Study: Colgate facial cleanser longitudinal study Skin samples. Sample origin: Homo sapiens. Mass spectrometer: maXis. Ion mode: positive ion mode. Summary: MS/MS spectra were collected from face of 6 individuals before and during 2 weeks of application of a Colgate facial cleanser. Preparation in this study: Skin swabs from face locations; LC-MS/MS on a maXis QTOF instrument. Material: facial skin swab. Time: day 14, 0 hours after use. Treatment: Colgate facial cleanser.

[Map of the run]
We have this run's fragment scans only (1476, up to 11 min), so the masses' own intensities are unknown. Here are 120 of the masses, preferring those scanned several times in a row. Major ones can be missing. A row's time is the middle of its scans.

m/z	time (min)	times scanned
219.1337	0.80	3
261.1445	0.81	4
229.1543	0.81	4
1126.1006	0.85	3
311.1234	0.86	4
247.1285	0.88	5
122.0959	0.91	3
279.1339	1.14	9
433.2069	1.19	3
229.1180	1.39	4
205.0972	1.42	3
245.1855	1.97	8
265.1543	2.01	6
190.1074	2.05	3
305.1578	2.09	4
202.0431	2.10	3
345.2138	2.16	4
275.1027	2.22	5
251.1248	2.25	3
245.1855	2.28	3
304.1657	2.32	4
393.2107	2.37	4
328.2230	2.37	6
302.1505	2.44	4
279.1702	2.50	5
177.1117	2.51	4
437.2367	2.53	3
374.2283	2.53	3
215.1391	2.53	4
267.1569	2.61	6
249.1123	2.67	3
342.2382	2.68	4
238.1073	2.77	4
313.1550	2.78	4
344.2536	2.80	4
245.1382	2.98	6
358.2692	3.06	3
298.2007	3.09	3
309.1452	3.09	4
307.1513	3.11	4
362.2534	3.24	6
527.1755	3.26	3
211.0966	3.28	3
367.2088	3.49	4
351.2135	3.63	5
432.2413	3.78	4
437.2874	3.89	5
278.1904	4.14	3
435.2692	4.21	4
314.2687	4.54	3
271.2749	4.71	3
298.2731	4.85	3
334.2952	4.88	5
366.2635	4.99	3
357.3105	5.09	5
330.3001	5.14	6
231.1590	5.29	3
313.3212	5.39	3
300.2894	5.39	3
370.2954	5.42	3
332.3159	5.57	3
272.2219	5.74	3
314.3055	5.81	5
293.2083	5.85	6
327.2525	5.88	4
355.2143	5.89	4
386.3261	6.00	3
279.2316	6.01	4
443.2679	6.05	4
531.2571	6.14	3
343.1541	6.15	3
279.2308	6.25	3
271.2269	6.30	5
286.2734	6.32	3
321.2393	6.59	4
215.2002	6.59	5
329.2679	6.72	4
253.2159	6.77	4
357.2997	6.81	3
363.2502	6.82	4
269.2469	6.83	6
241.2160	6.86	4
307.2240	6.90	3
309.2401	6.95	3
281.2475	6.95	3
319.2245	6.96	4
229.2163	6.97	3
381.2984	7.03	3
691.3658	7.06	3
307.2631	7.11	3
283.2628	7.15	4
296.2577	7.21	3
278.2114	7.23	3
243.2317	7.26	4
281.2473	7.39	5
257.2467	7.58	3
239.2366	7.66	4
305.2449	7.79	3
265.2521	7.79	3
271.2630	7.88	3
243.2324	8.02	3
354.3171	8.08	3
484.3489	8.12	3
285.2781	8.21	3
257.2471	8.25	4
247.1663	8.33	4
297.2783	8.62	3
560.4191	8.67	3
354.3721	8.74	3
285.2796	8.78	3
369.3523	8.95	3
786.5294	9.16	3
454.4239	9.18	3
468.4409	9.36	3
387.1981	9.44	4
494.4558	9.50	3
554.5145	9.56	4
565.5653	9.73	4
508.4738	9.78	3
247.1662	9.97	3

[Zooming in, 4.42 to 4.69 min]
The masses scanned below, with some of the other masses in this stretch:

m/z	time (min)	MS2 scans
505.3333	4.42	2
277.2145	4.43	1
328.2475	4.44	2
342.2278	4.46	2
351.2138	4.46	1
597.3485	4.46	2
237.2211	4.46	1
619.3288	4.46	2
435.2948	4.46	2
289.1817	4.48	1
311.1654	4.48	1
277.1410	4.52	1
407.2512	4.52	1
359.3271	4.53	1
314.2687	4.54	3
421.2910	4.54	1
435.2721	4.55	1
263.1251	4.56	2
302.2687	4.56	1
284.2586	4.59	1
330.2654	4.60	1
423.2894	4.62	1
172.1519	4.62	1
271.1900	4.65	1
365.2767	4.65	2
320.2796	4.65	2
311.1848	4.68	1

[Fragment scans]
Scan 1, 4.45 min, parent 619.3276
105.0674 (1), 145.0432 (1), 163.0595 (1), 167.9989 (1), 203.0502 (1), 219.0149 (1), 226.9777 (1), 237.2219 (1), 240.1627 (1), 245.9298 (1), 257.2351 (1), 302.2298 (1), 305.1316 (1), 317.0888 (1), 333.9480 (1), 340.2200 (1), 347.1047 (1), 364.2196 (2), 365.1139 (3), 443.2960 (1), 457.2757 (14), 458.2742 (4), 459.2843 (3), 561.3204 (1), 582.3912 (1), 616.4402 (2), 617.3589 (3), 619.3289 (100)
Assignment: Best ion formula, uncertain: C28H52NaO13+. This ion alone may not settle the call.
Peak formulas, by exact mass: 163.0595: C6H11O5+; 219.0149: C7H7O8+; 237.2219: C16H29O+; 317.0888: C13H17O9+; 443.2960: C22H44NaO7+; 457.2757: C22H42NaO8+; 561.3204: C26H50NaO11+; 619.3289: precursor

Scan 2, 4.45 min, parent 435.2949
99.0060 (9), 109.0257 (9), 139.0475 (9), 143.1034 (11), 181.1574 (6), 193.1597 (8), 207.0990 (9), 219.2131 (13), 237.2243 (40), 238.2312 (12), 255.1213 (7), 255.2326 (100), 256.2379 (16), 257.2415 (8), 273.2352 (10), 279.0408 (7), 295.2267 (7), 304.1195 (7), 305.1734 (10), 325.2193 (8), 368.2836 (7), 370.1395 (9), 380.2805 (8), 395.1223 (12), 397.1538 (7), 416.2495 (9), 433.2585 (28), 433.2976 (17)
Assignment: Best ion formula, uncertain: C22H43O8+.

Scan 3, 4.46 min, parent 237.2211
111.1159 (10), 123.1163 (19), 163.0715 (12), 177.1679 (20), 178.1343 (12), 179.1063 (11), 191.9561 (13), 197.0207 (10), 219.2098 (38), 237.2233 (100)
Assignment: Neutral losses: H2O to 219.2098. Low-mass fragments fit 123.1163 C9H15+, 111.1159 C8H15+. Formula: undetermined. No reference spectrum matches.

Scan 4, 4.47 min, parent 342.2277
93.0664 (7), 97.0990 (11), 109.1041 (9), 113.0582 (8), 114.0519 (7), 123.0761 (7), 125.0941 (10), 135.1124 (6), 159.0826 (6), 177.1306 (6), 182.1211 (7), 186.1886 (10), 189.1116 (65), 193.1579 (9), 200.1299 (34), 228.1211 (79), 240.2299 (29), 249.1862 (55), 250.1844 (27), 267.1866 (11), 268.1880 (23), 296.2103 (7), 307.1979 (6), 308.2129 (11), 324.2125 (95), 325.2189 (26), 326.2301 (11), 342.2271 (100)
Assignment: Best ion formula, uncertain: C18H32NO5+. A better scan would help confirm this.
Peak formulas, by exact mass: 113.0582: C6H9O2+; 189.1116: C9H17O4+; 193.1579: C13H21O+; 228.1211: C11H18NO4+; 240.2299: C15H30NO+; 249.1862: C16H25O2+; 268.1880: C15H26NO3+; 342.2271: precursor

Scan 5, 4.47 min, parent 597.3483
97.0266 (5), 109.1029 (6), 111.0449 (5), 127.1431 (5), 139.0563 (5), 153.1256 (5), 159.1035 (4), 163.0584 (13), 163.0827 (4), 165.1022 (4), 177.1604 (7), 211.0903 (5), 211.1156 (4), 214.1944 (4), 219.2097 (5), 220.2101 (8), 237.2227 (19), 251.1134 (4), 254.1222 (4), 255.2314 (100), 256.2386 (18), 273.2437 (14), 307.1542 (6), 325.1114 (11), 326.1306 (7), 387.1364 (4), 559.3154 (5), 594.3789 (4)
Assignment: Best ion formula, uncertain: C28H53O13+.
Possible structures for C28H52O13 [M+H]+ (probability): CC(CCCCCCCCCCCCCC(=O)O)OC1OC(CO)C(O)C(O)C1OC1OC(CO)C(O)C(O)C1O (0.08); COC(=O)CCCCCCCCCCCCCCOC1OC(COC2OC(CO)C(O)C(O)C2O)C(O)C(O)C1O (0.08); COC(=O)CCCCCCCCCCCCCCOC1OC(CO)C(OC2OC(CO)C(O)C(O)C2O)C(O)C1O (0.06); O=C(O)CCCCCCCCCCCCCCCOC1OC(CO)C(O)C(O)C1OC1OC(CO)C(O)C(O)C1O (0.05); CCCCCCCC(O)C(CCCCCC)C(=O)OCC1OC(OC2OC(CO)C(O)C(O)C2O)C(O)C(O)C1O (0.05); none of these (0.68)
Peak formulas, by exact mass: 111.0449: C6H7O2+; 211.1156: C8H19O6+; 219.2097: C16H27+; 237.2227: C16H29O+; 251.1134: C10H19O7+; 255.2314: C16H31O2+; 273.2437: C16H33O3+; 307.1542: C17H23O5+; 325.1114: C12H21O10+

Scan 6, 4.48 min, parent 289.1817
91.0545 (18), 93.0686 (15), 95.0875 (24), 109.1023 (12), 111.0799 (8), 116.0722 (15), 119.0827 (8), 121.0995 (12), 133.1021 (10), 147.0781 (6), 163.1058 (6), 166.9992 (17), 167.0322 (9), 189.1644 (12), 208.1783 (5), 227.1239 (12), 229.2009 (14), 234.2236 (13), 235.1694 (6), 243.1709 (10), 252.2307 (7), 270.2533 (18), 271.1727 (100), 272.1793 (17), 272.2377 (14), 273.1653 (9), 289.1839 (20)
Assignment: Ion C15H29O3S+, likely [M+H]+ of C15H28O3S; structure open. A better scan would help confirm this.
Peak formulas, by exact mass: 91.0545: C7H7+; 93.0686: C7H9+; 109.1023: C8H13+; 111.0799: C7H11O+; 133.1021: C10H13+; 189.1644: C14H21+; 235.1694: C15H23O2+; 271.1727: C15H27O2S+; 289.1839: precursor

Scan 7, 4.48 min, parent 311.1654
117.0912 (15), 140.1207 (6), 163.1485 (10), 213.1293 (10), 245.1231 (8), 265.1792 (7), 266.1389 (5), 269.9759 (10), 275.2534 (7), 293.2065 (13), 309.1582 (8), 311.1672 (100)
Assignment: Elutes with scan 6, and the two masses fit one molecule, C15H28O3S, as [M+H]+ there and [M+Na]+ here. The ion is then C15H28NaO3S+.

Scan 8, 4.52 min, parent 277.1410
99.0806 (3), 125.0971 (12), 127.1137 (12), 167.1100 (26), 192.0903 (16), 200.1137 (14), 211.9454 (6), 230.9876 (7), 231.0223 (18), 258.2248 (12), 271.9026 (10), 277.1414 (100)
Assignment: Best ion formula, uncertain: C14H22NaO4+. A better scan would help confirm this.

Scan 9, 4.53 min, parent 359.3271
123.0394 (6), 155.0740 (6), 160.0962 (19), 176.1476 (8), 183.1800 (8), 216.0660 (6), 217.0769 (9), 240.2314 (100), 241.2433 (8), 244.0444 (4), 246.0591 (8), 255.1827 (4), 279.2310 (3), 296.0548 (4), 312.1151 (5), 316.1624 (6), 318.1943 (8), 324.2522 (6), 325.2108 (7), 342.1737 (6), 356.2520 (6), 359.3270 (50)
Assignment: [M]+ of C20H43N2O3; a weak lead is CCCCCCCCCCCC(=O)NCCC[N+](C)(C)CC(O)CO or something close to it. Likely class: Fatty Acyls. A better scan would help confirm this.
Peak formulas, by exact mass: 160.0962: C7H14NO3+; 240.2314: C15H30NO+; 359.3270: precursor

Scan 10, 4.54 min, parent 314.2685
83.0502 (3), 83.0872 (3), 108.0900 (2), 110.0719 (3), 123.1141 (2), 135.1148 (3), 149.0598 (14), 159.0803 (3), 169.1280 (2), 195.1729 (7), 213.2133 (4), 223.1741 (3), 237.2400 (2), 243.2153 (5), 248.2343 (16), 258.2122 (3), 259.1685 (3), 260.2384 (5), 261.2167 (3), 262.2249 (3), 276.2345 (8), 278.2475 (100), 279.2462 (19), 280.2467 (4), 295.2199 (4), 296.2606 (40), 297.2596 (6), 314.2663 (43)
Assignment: The ion is C18H36NO3+. A better scan would help confirm this.
Peak formulas, by exact mass: 195.1729: C13H23O+; 260.2384: C18H30N+; 278.2475: C18H32NO+; 314.2663: precursor

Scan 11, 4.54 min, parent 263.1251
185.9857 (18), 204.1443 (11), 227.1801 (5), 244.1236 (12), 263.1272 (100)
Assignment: Best ion formula, uncertain: C13H20NaO4+. A better scan would help confirm this.

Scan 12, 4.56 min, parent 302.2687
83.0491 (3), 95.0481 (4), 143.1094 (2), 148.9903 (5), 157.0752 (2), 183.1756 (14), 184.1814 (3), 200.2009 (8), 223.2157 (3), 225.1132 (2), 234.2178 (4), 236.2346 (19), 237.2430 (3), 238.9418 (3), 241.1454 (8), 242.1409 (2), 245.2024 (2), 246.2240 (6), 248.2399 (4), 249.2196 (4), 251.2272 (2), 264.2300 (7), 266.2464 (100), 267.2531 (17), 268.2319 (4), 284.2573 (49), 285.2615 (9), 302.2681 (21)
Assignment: Tentatively the lipid SPB 17:1;O3 (C17H35NO3, [M+H]+).
Peak formulas, by exact mass: 200.2009: C12H26NO+; 266.2464: C17H32NO+; 284.2573: C17H34NO2+; 302.2681: precursor

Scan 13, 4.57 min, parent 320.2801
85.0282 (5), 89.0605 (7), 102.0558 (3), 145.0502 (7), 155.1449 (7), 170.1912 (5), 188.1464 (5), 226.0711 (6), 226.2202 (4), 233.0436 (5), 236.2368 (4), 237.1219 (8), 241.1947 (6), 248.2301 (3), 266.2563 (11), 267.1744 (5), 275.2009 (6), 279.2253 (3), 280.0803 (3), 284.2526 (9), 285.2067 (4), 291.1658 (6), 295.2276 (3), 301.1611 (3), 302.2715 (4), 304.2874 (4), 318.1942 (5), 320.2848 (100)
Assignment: Low-mass fragments fit 170.1912 C11H24N+, 102.0558 C4H8NO2+, 89.0605 C4H9O2+, 85.0282 C4H5O2+. Often a marker: 89.0605 (polyethylene glycol unit); isomers are possible. Formula: undetermined. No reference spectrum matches.

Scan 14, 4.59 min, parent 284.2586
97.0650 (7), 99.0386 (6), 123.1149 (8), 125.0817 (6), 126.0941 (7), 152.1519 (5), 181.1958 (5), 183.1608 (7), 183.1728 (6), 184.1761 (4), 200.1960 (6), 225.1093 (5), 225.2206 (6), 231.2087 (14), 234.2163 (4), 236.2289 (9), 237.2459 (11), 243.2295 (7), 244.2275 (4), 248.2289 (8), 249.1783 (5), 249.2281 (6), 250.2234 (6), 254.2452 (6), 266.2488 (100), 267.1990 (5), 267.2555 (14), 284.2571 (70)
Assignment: Appears at about the same time as scan 12, and the two masses fit one molecule, C17H35NO3, as [M+H]+ there and [M+H-H2O]+ here. Without that clue: Tentatively the lipid SPB 17:2;O2 (C17H33NO2, [M+H]+).
Peak formulas, by exact mass: 97.0650: C6H9O+; 181.1958: C13H25+; 183.1728: C12H23O+; 225.2206: C15H29O+; 231.2087: C17H27+; 243.2295: C15H31O2+; 244.2275: C14H30NO2+; 266.2488: C17H32NO+; 284.2571: precursor

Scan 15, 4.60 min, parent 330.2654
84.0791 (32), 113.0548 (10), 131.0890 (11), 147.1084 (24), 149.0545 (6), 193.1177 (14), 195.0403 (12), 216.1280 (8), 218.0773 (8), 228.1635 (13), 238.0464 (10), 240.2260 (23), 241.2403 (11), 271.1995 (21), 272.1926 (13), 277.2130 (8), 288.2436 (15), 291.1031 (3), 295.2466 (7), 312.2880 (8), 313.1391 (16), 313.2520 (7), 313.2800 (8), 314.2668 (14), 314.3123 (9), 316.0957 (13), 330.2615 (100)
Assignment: Best ion formula, uncertain: C18H36NO4+. A better scan would help confirm this.

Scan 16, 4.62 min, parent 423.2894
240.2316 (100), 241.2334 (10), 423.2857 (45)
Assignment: Likely CCCCCCCCCCCC(=O)NCCC[N+](C)(C)CC(O)CS(=O)(=O)[O-] or a close isomer (C20H42N2O5S, [M+H]+). Likely class: Fatty Acyls.
Peak formulas, by exact mass: 240.2316: C15H30NO+; 423.2857: precursor

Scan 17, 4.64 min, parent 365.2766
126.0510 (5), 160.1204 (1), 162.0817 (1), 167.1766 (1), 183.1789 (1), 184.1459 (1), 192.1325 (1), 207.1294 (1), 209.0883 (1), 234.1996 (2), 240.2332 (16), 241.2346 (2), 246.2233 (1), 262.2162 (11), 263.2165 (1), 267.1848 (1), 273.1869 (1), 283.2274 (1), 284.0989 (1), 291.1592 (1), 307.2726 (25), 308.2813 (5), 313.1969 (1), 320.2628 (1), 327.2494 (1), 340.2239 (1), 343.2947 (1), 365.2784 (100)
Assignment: [M+Na]+ of C19H38N2O3; a weak lead is Lauramidopropyl betaine, CCCCCCCCCCCC(=O)NCCC[N+](C)(C)CC(=O)[O-] or something close to it. A better scan would help confirm this.
Peak formulas, by exact mass: 240.2332: C15H30NO+; 262.2162: C17H28NO+; 365.2784: precursor

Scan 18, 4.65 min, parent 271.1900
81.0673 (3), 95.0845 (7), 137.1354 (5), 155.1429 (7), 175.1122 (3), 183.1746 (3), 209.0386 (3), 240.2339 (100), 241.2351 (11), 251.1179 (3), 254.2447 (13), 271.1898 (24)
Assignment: Best ion formula, uncertain: C15H27O4+. A better scan would help confirm this.

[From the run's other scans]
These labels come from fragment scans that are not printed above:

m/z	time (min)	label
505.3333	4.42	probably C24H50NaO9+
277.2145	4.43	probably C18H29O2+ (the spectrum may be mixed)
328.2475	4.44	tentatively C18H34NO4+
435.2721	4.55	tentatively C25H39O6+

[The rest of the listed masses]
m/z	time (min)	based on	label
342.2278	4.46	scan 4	tentatively C18H32NO5+
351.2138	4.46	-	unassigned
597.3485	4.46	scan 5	tentatively C28H53O13+
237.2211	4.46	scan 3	unassigned
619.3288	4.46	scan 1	tentatively C28H52NaO13+
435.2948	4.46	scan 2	tentatively C22H43O8+
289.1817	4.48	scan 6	probably C15H28O3S [M+H]+
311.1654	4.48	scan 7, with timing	probably [M+Na]+ of the molecule that gives 289.1817 (C15H28O3S)
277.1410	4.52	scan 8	tentatively C14H22NaO4+
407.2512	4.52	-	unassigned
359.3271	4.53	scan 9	tentatively CCCCCCCCCCCC(=O)NCCC[N+](C)(C)CC(O)CO or an isomer, C20H43N2O3 [M]+, usually a lab contaminant
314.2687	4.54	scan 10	probably C18H36NO3+
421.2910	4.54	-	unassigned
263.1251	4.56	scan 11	tentatively C13H20NaO4+
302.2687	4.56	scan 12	tentatively SPB 17:1;O3, C17H35NO3 [M+H]+
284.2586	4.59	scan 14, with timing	tentatively SPB 17:2;O2, C17H33NO2 [M+H]+, though it may just be [M+H-H2O]+ of the molecule that gives 302.2687 (tentatively SPB 17:1;O3)
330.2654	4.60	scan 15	tentatively C18H36NO4+
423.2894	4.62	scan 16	likely CCCCCCCCCCCC(=O)NCCC[N+](C)(C)CC(O)CS(=O)(=O)[O-] or an isomer, C20H42N2O5S [M+H]+, usually a lab contaminant
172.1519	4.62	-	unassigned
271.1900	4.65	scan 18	tentatively C15H27O4+
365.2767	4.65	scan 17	tentatively Lauramidopropyl betaine or an isomer, C19H38N2O3 [M+Na]+, usually a lab contaminant
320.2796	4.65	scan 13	unassigned
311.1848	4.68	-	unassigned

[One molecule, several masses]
- At 4.48 min, 2 masses probably come from one molecule, C15H28O3S: 289.1817 [M+H]+ and 311.1654 [M+Na]+.